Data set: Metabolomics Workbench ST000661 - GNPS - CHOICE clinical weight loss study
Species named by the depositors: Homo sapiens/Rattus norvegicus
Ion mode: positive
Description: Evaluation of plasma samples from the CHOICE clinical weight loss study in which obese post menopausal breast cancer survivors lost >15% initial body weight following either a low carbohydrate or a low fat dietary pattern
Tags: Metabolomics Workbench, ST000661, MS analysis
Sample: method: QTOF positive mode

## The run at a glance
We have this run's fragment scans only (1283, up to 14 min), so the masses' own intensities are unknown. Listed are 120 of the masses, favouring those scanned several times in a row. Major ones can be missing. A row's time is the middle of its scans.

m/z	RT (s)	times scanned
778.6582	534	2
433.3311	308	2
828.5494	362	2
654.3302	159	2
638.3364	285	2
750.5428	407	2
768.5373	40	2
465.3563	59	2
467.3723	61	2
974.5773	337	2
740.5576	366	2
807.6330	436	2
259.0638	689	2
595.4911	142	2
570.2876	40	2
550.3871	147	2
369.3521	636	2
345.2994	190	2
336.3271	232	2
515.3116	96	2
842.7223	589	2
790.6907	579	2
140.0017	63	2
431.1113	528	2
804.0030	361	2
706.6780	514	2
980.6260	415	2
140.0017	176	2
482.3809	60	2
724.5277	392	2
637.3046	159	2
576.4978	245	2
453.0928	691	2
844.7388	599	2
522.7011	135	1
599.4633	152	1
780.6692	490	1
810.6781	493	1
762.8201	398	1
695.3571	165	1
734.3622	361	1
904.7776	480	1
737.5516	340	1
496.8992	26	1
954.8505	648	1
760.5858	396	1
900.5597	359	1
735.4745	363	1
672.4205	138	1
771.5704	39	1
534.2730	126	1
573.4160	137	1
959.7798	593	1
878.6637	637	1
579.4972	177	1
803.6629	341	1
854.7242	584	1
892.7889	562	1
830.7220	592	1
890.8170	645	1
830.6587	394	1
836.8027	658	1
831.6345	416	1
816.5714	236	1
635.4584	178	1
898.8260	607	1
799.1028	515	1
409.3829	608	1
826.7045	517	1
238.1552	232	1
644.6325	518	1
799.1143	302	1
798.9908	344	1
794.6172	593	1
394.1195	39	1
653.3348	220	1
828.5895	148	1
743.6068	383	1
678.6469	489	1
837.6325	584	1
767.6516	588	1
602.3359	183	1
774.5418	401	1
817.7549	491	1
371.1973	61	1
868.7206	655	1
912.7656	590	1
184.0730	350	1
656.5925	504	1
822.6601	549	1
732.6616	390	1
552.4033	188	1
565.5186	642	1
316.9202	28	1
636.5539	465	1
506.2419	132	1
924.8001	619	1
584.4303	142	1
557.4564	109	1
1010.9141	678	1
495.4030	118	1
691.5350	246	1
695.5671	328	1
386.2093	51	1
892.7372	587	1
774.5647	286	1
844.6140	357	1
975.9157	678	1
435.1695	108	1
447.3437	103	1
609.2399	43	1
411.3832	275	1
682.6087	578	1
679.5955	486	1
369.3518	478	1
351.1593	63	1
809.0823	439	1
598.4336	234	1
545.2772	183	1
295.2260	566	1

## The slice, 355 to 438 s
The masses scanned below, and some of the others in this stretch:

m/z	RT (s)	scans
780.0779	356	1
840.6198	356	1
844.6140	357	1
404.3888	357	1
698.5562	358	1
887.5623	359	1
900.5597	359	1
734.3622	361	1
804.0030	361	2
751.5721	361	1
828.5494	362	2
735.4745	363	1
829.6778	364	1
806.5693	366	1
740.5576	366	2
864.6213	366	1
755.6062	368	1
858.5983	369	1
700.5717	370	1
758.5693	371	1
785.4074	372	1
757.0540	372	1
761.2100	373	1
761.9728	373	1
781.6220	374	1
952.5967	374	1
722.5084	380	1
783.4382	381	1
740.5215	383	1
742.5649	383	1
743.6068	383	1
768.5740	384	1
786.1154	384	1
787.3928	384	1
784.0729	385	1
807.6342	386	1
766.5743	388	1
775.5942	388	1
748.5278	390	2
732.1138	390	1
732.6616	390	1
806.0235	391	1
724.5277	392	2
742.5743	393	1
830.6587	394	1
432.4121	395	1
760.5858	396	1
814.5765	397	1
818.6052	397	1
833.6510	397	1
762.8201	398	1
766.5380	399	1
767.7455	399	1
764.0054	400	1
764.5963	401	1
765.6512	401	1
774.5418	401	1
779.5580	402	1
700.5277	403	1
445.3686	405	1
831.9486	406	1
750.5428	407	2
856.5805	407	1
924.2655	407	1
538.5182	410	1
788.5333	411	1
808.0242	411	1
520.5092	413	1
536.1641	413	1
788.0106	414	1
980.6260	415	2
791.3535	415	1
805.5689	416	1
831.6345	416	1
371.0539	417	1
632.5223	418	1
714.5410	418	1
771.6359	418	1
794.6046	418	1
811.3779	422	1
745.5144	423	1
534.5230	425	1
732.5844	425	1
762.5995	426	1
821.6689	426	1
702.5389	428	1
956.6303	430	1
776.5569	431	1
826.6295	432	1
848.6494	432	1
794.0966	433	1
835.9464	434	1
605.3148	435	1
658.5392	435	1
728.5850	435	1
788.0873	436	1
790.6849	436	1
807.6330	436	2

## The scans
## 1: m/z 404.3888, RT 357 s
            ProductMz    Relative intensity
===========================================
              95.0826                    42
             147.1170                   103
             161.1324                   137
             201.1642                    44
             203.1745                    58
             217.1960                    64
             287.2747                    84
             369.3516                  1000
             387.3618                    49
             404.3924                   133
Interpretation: The ion is C27H50NO+. Confidence 0.98.
Peaks: 147.1170: C11H15+; 161.1324: C12H17+; 201.1642: C15H21+; 217.1960: C16H25+; 287.2747: C21H35+; 369.3516: C27H45+ (H2O + NH3 lost); 387.3618: C27H47O+ (NH3 lost); 404.3924: C27H50NO+ precursor

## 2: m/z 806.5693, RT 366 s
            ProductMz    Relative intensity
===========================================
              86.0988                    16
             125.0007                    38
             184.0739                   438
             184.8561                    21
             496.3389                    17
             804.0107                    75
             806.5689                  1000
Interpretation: Lipid: PC 38:6 (C46H80NO8P, [M+H]+).
Peaks: 125.0007: C2H6O4P+; 184.0739: C5H15NO4P+; 806.5689: C46H81NO8P+ precursor

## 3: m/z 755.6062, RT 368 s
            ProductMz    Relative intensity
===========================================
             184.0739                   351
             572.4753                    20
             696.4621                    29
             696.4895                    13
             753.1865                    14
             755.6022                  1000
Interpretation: sphingomyelin; SM 38:3;O2; C43H83N2O6P; [M+H]+.
Peaks: 184.0739: C5H15NO4P+; 755.6022: C43H84N2O6P+ precursor

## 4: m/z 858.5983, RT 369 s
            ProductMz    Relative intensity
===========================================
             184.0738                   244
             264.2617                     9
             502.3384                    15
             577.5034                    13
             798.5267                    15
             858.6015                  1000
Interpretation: Level 3: PC 42:8 | C50H84NO8P | [M+H]+.
Peaks: 184.0738: C5H15NO4P+; 858.6015: C50H85NO8P+ precursor

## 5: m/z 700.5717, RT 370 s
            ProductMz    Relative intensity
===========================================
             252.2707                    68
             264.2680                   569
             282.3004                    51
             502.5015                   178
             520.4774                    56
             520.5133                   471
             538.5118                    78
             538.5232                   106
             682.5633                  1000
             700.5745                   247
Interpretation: The fragments point to hexosylceramide: HexCer 18:1;O2/16:0, C40H77NO8, [M+H]+.
Peaks: 252.2707: C17H34N+; 264.2680: C18H34N+; 502.5015: C34H64NO+; 538.5232: C34H68NO3+; 682.5633: C40H76NO7+ (H2O lost); 700.5745: C40H78NO8+ precursor

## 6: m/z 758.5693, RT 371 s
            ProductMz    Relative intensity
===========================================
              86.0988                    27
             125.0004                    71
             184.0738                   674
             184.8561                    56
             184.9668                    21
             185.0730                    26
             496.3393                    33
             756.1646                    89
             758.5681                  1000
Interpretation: Fragments are those of a phosphatidylcholine. Mass fits PC 34:2, C42H80NO8P, as [M+H]+.
Peaks: 125.0004: C2H6O4P+; 184.0738: C5H15NO4P+; 496.3393: C24H51NO7P+; 758.5681: C42H81NO8P+ precursor

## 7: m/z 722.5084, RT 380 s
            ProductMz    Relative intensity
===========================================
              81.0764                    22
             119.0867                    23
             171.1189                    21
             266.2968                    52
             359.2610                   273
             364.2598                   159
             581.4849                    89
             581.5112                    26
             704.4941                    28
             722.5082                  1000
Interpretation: The ion is C41H73NO7P+. Confidence 1.00.
Peaks: 119.0867: C9H11+; 364.2598: C18H39NO4P+; 722.5082: C41H73NO7P+ precursor

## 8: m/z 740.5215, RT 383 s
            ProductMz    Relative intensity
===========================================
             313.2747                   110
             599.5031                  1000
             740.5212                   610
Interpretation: The ion is C41H75NO8P+. Confidence 1.00.
Peaks: 313.2747: C19H37O3+; 599.5031: C39H67O4+; 740.5212: C41H75NO8P+ precursor

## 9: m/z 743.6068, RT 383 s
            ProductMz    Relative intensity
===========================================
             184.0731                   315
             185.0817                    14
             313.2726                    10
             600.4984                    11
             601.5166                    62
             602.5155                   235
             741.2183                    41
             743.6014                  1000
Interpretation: Lipid: SM 37:2;O2 (C42H83N2O6P, [M+H]+).
Peaks: 184.0731: C5H15NO4P+; 743.6014: C42H84N2O6P+ precursor

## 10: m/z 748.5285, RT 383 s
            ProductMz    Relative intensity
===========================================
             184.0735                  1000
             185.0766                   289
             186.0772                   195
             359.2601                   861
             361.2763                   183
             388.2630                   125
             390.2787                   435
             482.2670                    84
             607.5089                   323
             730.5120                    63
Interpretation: The ion is C43H75NO7P+. Confidence 1.00.
Peaks: 184.0735: C5H15NO4P+; 359.2601: C23H35O3+; 361.2763: C23H37O3+; 482.2670: C25H41NO6P+; 607.5089: C41H67O3+

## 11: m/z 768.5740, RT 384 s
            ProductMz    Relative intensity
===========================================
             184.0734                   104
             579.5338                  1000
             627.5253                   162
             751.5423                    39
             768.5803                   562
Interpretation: Level 3: PG 34:0 | C40H79O10P | [M+NH4]+.
Peaks: 579.5338: C37H71O4+; 768.5803: C40H83NO10P+ precursor

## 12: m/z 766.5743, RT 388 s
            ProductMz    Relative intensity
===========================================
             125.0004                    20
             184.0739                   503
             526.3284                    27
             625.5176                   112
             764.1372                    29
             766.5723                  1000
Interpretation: ether phosphatidylcholine; PC O-36:5; C44H80NO7P; [M+H]+.
Peaks: 184.0739: C5H15NO4P+; 526.3284: C28H49NO6P+; 766.5723: C44H81NO7P+ precursor

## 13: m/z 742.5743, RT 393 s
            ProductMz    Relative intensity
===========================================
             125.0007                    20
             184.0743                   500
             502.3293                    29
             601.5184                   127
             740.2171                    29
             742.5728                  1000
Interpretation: ether phosphatidylcholine; PC O-34:3; C42H80NO7P; [M+H]+.
Peaks: 184.0743: C5H15NO4P+; 502.3293: C26H49NO6P+; 601.5184: C39H69O4+; 742.5728: C42H81NO7P+ precursor

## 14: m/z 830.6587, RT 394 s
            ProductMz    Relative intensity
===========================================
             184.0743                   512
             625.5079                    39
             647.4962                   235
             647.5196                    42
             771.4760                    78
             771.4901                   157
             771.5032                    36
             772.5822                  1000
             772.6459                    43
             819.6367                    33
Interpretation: Level 3: PC 39:1 | C47H92NO8P | [M+H]+.
Peaks: 184.0743: C5H15NO4P+; 772.5822: C43H83NO8P+ (C4H10 lost)

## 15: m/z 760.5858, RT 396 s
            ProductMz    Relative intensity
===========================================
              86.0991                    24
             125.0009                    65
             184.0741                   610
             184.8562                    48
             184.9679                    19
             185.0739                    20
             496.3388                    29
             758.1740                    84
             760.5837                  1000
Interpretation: Lipid: PC 34:1 (C42H82NO8P, [M+H]+). Only the total of carbons and double bonds is known.
Peaks: 125.0009: C2H6O4P+; 184.0741: C5H15NO4P+; 496.3388: C24H51NO7P+; 760.5837: C42H83NO8P+ precursor

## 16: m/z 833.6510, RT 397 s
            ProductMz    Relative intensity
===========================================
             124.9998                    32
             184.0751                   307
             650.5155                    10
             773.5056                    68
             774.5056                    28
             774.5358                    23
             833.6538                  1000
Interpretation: A weak lead: SM 44:6;O2, C49H89N2O6P, [M+H]+. Confidence 0.58.
Peaks: 124.9998: C2H6O4P+; 184.0751: C12H10NO+; 833.6538: C49H90N2O6P+ precursor

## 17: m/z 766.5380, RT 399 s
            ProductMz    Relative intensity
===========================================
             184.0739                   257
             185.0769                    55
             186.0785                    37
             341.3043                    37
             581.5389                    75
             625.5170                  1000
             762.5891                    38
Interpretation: The ion is C43H77NO8P+.

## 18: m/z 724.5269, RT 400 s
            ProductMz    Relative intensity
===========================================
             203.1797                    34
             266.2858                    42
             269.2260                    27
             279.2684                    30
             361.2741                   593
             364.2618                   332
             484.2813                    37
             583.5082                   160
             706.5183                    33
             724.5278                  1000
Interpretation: A weak lead: PE O-36:5, C41H74NO7P, [M+H]+. Confidence 0.59.
Peaks: 203.1797: C15H23+; 266.2858: C18H36N+; 269.2260: C20H29+; 279.2684: C19H35O+; 361.2741: C23H37O3+; 484.2813: C25H43NO6P+; 583.5082: C39H67O3+; 706.5183: C41H73NO6P+ (H2O lost); 724.5278: C41H75NO7P+ precursor

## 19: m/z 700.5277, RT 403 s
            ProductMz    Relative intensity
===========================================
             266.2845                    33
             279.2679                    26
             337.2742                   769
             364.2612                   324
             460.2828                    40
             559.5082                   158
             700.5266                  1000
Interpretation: A weak lead: PE O-34:3, C39H74NO7P, [M+H]+. Confidence 0.58.
Peaks: 266.2845: C18H36N+; 337.2742: C21H37O3+; 364.2612: C18H39NO4P+; 460.2828: C23H43NO6P+; 559.5082: C37H67O3+; 700.5266: C39H75NO7P+ precursor

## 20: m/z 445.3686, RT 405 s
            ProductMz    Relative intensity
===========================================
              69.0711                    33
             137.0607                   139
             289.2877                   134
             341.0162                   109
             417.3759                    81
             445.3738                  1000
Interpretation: Neutral losses: CO to 417.3759. By mass alone: 69.0711 C5H9+.

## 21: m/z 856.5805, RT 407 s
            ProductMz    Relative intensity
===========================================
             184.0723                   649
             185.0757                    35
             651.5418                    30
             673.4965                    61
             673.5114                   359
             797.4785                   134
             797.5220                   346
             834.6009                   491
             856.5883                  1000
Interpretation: The ion is C48H84NNaO8P+. This scan alone may not settle the call. Confidence 0.93.

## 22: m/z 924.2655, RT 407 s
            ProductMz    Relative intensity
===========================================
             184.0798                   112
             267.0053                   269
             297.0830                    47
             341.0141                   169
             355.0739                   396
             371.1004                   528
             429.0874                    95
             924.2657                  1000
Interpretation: Likely siloxane background ion. Confidence 0.95.

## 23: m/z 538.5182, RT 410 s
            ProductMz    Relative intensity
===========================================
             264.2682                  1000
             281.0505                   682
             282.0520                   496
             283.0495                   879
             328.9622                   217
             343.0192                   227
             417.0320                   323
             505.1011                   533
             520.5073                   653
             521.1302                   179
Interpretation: Level 3: Cer 18:1;O2/16:0 | C34H67NO3 | [M+H]+.
Peaks: 264.2682: C18H34N+; 520.5073: C34H66NO2+ (H2O lost)

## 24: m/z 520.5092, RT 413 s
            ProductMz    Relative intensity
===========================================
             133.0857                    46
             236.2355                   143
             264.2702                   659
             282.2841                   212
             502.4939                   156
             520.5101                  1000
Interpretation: Appears at about the same time as scan 23, and together they fit one molecule, C34H67NO3, as [M+H]+ there and [M+H-H2O]+ here. The ion is then C34H66NO2+.
Peaks: 264.2702: C18H34N+; 520.5101: C34H66NO2+ precursor

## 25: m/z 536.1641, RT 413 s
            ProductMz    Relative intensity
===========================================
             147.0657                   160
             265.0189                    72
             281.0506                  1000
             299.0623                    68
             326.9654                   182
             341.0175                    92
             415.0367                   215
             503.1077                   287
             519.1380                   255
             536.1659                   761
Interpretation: Likely siloxane background ion. Confidence 0.95.

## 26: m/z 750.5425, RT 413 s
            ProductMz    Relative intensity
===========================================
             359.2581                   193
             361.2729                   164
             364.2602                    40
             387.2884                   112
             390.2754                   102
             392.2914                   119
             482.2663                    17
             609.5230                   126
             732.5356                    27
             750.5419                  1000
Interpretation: Lipid PE O-38:6 (C43H76NO7P, [M+H]+); chains and positions are not fixed. Confidence 0.98.
Peaks: 359.2581: C23H35O3+; 361.2729: C23H37O3+; 364.2602: C18H39NO4P+; 387.2884: C25H39O3+; 390.2754: C20H41NO4P+; 392.2914: C20H43NO4P+; 482.2663: C25H41NO6P+; 732.5356: C43H75NO6P+ (H2O lost); 750.5419: C43H77NO7P+ precursor

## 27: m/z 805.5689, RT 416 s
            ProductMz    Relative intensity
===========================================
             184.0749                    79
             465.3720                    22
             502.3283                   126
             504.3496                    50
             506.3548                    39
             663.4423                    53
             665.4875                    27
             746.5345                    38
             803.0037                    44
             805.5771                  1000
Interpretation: Best ion formula, uncertain: C42H82N2O10P+. Confidence 0.56.
Peaks: 184.0749: C12H10NO+; 502.3283: C26H49NO6P+; 746.5345: C40H77NO9P+ (C2H5NO lost); 805.5771: C42H82N2O10P+ precursor

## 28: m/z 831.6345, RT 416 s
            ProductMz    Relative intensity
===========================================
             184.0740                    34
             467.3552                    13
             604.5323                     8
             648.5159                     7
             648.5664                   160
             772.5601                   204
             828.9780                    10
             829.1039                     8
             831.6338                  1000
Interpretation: C47H89N2NaO6P+; most likely C47H89N2O6P as [M+Na]+. No structure assigned. Confidence 0.89.
Peaks: 772.5601: C44H80NNaO6P+ (C3H9N lost); 831.6338: C47H89N2NaO6P+ precursor

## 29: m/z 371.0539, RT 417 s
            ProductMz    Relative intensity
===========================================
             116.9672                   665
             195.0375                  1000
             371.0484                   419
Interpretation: Likely metal adduct ion. This scan alone may not settle the call. Confidence 0.76.

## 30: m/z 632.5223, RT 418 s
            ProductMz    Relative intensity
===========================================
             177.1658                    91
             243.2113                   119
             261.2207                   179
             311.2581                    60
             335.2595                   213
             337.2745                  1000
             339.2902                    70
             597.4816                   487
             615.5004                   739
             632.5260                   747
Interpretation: C39H70NO5+; most likely C39H66O5 as [M+NH4]+. No structure assigned. Confidence 0.98.
Peaks: 243.2113: C18H27+; 261.2207: C18H29O+; 311.2581: C19H35O3+; 335.2595: C21H35O3+; 337.2745: C21H37O3+; 339.2902: C21H39O3+; 615.5004: C39H67O5+ (NH3 lost); 632.5260: C39H70NO5+ precursor

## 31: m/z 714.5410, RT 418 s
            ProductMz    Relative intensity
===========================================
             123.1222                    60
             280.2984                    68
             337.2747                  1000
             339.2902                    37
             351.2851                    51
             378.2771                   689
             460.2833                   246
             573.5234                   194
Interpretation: Best ion formula, uncertain: C40H77NO7P+.
Peaks: 280.2984: C19H38N+; 337.2747: C21H37O3+; 378.2771: C19H41NO4P+; 460.2833: C23H43NO6P+; 573.5234: C38H69O3+

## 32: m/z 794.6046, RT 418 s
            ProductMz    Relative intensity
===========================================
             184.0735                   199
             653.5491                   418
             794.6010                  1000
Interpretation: C46H85NO7P+; most likely C46H84NO7P as [M+H]+. No structure assigned. Confidence 0.82.
Peaks: 184.0735: C5H15NO4P+; 794.6010: C46H85NO7P+ precursor

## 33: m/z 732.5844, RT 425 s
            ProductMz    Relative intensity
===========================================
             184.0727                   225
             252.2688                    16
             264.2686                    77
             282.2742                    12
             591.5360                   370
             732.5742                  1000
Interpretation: Probably PC O-33:1, C41H82NO7P, as [M+H]+. Confidence 0.82.
Peaks: 184.0727: C5H15NO4P+; 252.2688: C17H34N+; 264.2686: C18H34N+; 591.5360: C38H71O4+

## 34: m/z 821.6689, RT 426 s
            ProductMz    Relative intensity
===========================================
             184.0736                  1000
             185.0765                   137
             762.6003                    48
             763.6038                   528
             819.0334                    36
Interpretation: Best ion formula, uncertain: C45H94N2O8P+. Confidence 0.59.
Peaks: 184.0736: C5H15NO4P+; 762.6003: C42H85NO8P+ (C3H9N lost)

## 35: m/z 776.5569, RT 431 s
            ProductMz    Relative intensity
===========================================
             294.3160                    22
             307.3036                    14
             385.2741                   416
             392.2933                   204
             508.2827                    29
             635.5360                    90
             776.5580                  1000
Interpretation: A weak lead: PE O-40:7, C45H78NO7P, [M+H]+. Confidence 0.51.
Peaks: 294.3160: C20H40N+; 508.2827: C27H43NO6P+; 776.5580: C45H79NO7P+ precursor

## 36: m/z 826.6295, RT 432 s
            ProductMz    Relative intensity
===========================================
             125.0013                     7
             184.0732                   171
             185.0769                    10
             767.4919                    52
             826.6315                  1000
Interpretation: Level 4: C47H89NO8P+.
Peaks: 184.0732: C5H15NO4P+; 826.6315: C47H89NO8P+ precursor

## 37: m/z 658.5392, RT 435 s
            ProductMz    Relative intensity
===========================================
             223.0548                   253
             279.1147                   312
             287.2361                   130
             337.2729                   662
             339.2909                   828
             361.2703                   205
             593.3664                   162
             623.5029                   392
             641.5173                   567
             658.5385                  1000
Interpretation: diacylglycerol; DG 38:6; C41H68O5; [M+NH4]+.
Peaks: 287.2361: C20H31O+; 337.2729: C21H37O3+; 339.2909: C21H39O3+; 623.5029: C41H67O4+ (H2O + NH3 lost); 641.5173: C41H69O5+ (NH3 lost); 658.5385: C41H72NO5+ precursor

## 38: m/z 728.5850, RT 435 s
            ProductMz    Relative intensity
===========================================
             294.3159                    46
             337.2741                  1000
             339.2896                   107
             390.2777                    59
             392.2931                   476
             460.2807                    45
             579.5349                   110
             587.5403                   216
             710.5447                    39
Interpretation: Formula candidates: C45H78NO6+ 0.17.

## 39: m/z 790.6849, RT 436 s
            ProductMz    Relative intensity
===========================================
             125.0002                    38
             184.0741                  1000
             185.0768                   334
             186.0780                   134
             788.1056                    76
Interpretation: A weak lead: SM 40:0;O2, C45H93N2O6P, [M+H]+. What was isolated is the M+1 isotope of that ion. Confidence 0.51.

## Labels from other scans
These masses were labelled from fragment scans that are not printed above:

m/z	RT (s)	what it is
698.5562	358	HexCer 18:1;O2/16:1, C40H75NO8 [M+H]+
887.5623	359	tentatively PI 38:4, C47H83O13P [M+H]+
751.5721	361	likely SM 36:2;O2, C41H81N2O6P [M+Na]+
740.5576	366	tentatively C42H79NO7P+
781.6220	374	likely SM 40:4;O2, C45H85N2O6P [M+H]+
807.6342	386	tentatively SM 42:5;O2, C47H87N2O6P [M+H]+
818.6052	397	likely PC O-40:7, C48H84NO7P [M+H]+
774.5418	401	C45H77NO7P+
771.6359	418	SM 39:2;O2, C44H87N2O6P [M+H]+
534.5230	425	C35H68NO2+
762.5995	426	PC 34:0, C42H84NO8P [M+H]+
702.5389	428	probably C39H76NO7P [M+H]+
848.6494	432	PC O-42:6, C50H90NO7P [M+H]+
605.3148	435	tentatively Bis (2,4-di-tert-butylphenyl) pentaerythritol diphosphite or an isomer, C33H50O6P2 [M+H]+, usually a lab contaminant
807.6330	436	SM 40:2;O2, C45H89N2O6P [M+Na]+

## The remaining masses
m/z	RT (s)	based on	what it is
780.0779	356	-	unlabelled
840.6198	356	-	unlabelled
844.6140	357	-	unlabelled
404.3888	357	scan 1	C27H50NO+
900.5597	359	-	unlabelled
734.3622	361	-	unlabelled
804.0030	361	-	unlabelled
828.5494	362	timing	probably [M+Na]+ of the molecule that gives 806.5693 (PC 38:6)
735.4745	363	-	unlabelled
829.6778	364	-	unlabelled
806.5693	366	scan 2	PC 38:6, C46H80NO8P [M+H]+
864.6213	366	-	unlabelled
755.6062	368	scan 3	SM 38:3;O2, C43H83N2O6P [M+H]+
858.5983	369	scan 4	PC 42:8, C50H84NO8P [M+H]+
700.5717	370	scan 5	HexCer 18:1;O2/16:0, C40H77NO8 [M+H]+
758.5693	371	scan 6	PC 34:2, C42H80NO8P [M+H]+
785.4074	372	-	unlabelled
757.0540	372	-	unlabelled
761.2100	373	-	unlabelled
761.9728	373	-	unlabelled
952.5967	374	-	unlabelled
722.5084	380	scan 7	C41H73NO7P+
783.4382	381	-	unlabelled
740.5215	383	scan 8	C41H75NO8P+
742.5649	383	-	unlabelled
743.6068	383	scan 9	SM 37:2;O2, C42H83N2O6P [M+H]+
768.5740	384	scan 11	PG 34:0 or its isomer BMP, C40H79O10P [M+NH4]+
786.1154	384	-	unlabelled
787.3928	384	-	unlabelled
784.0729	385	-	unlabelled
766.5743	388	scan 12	PC O-36:5, C44H80NO7P [M+H]+
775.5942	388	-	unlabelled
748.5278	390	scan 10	C43H75NO7P+
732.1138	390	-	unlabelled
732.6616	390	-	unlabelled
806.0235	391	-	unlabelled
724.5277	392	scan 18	tentatively PE O-36:5, C41H74NO7P [M+H]+
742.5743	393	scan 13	PC O-34:3, C42H80NO7P [M+H]+
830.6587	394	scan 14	PC 39:1, C47H92NO8P [M+H]+
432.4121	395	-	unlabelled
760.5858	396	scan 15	PC 34:1, C42H82NO8P [M+H]+
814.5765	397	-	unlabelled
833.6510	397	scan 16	tentatively SM 44:6;O2, C49H89N2O6P [M+H]+
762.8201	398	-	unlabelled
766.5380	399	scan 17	probably C43H77NO8P+
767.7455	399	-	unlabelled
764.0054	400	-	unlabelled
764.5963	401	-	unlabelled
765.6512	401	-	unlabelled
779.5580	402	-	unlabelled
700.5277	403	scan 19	tentatively PE O-34:3, C39H74NO7P [M+H]+
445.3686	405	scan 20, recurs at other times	unlabelled (perhaps background, or a peak's tail)
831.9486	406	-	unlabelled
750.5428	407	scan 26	PE O-38:6, C43H76NO7P [M+H]+
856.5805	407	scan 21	probably C48H84NNaO8P+
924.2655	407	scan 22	probably a siloxane background ion
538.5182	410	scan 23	Cer 18:1;O2/16:0, C34H67NO3 [M+H]+
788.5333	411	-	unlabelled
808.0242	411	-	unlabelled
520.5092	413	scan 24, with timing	probably [M+H-H2O]+ of the molecule that gives 538.5182 (Cer 18:1;O2/16:0)
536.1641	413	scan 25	probably a siloxane background ion
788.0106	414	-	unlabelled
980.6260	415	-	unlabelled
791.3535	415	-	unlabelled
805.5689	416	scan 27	tentatively C42H82N2O10P+
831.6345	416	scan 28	probably C47H89N2O6P [M+Na]+
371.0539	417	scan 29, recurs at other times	probably a metal adduct ion (perhaps background, or a peak's tail)
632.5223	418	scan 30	probably C39H66O5 [M+NH4]+
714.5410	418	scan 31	tentatively C40H77NO7P+
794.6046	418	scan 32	probably C46H84NO7P [M+H]+
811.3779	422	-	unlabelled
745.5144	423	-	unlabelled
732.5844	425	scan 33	likely PC O-33:1, C41H82NO7P [M+H]+
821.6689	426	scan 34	tentatively C45H94N2O8P+
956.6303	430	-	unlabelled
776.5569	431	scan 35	tentatively PE O-40:7, C45H78NO7P [M+H]+
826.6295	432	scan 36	C47H89NO8P+
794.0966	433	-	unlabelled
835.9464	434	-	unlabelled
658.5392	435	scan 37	DG 38:6, C41H68O5 [M+NH4]+
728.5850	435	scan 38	unlabelled
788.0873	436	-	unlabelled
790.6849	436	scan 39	perhaps an isotope peak of C45H94N2O6P+

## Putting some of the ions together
- At 366 s, 2 masses probably come from one molecule, PC 38:6 (C46H80NO8P): 806.5693 [M+H]+ and 828.5494 [M+Na]+.
- At 410 s, 2 masses probably come from one molecule, Cer 18:1;O2/16:0 (C34H67NO3): 538.5182 [M+H]+ and 520.5092 [M+H-H2O]+.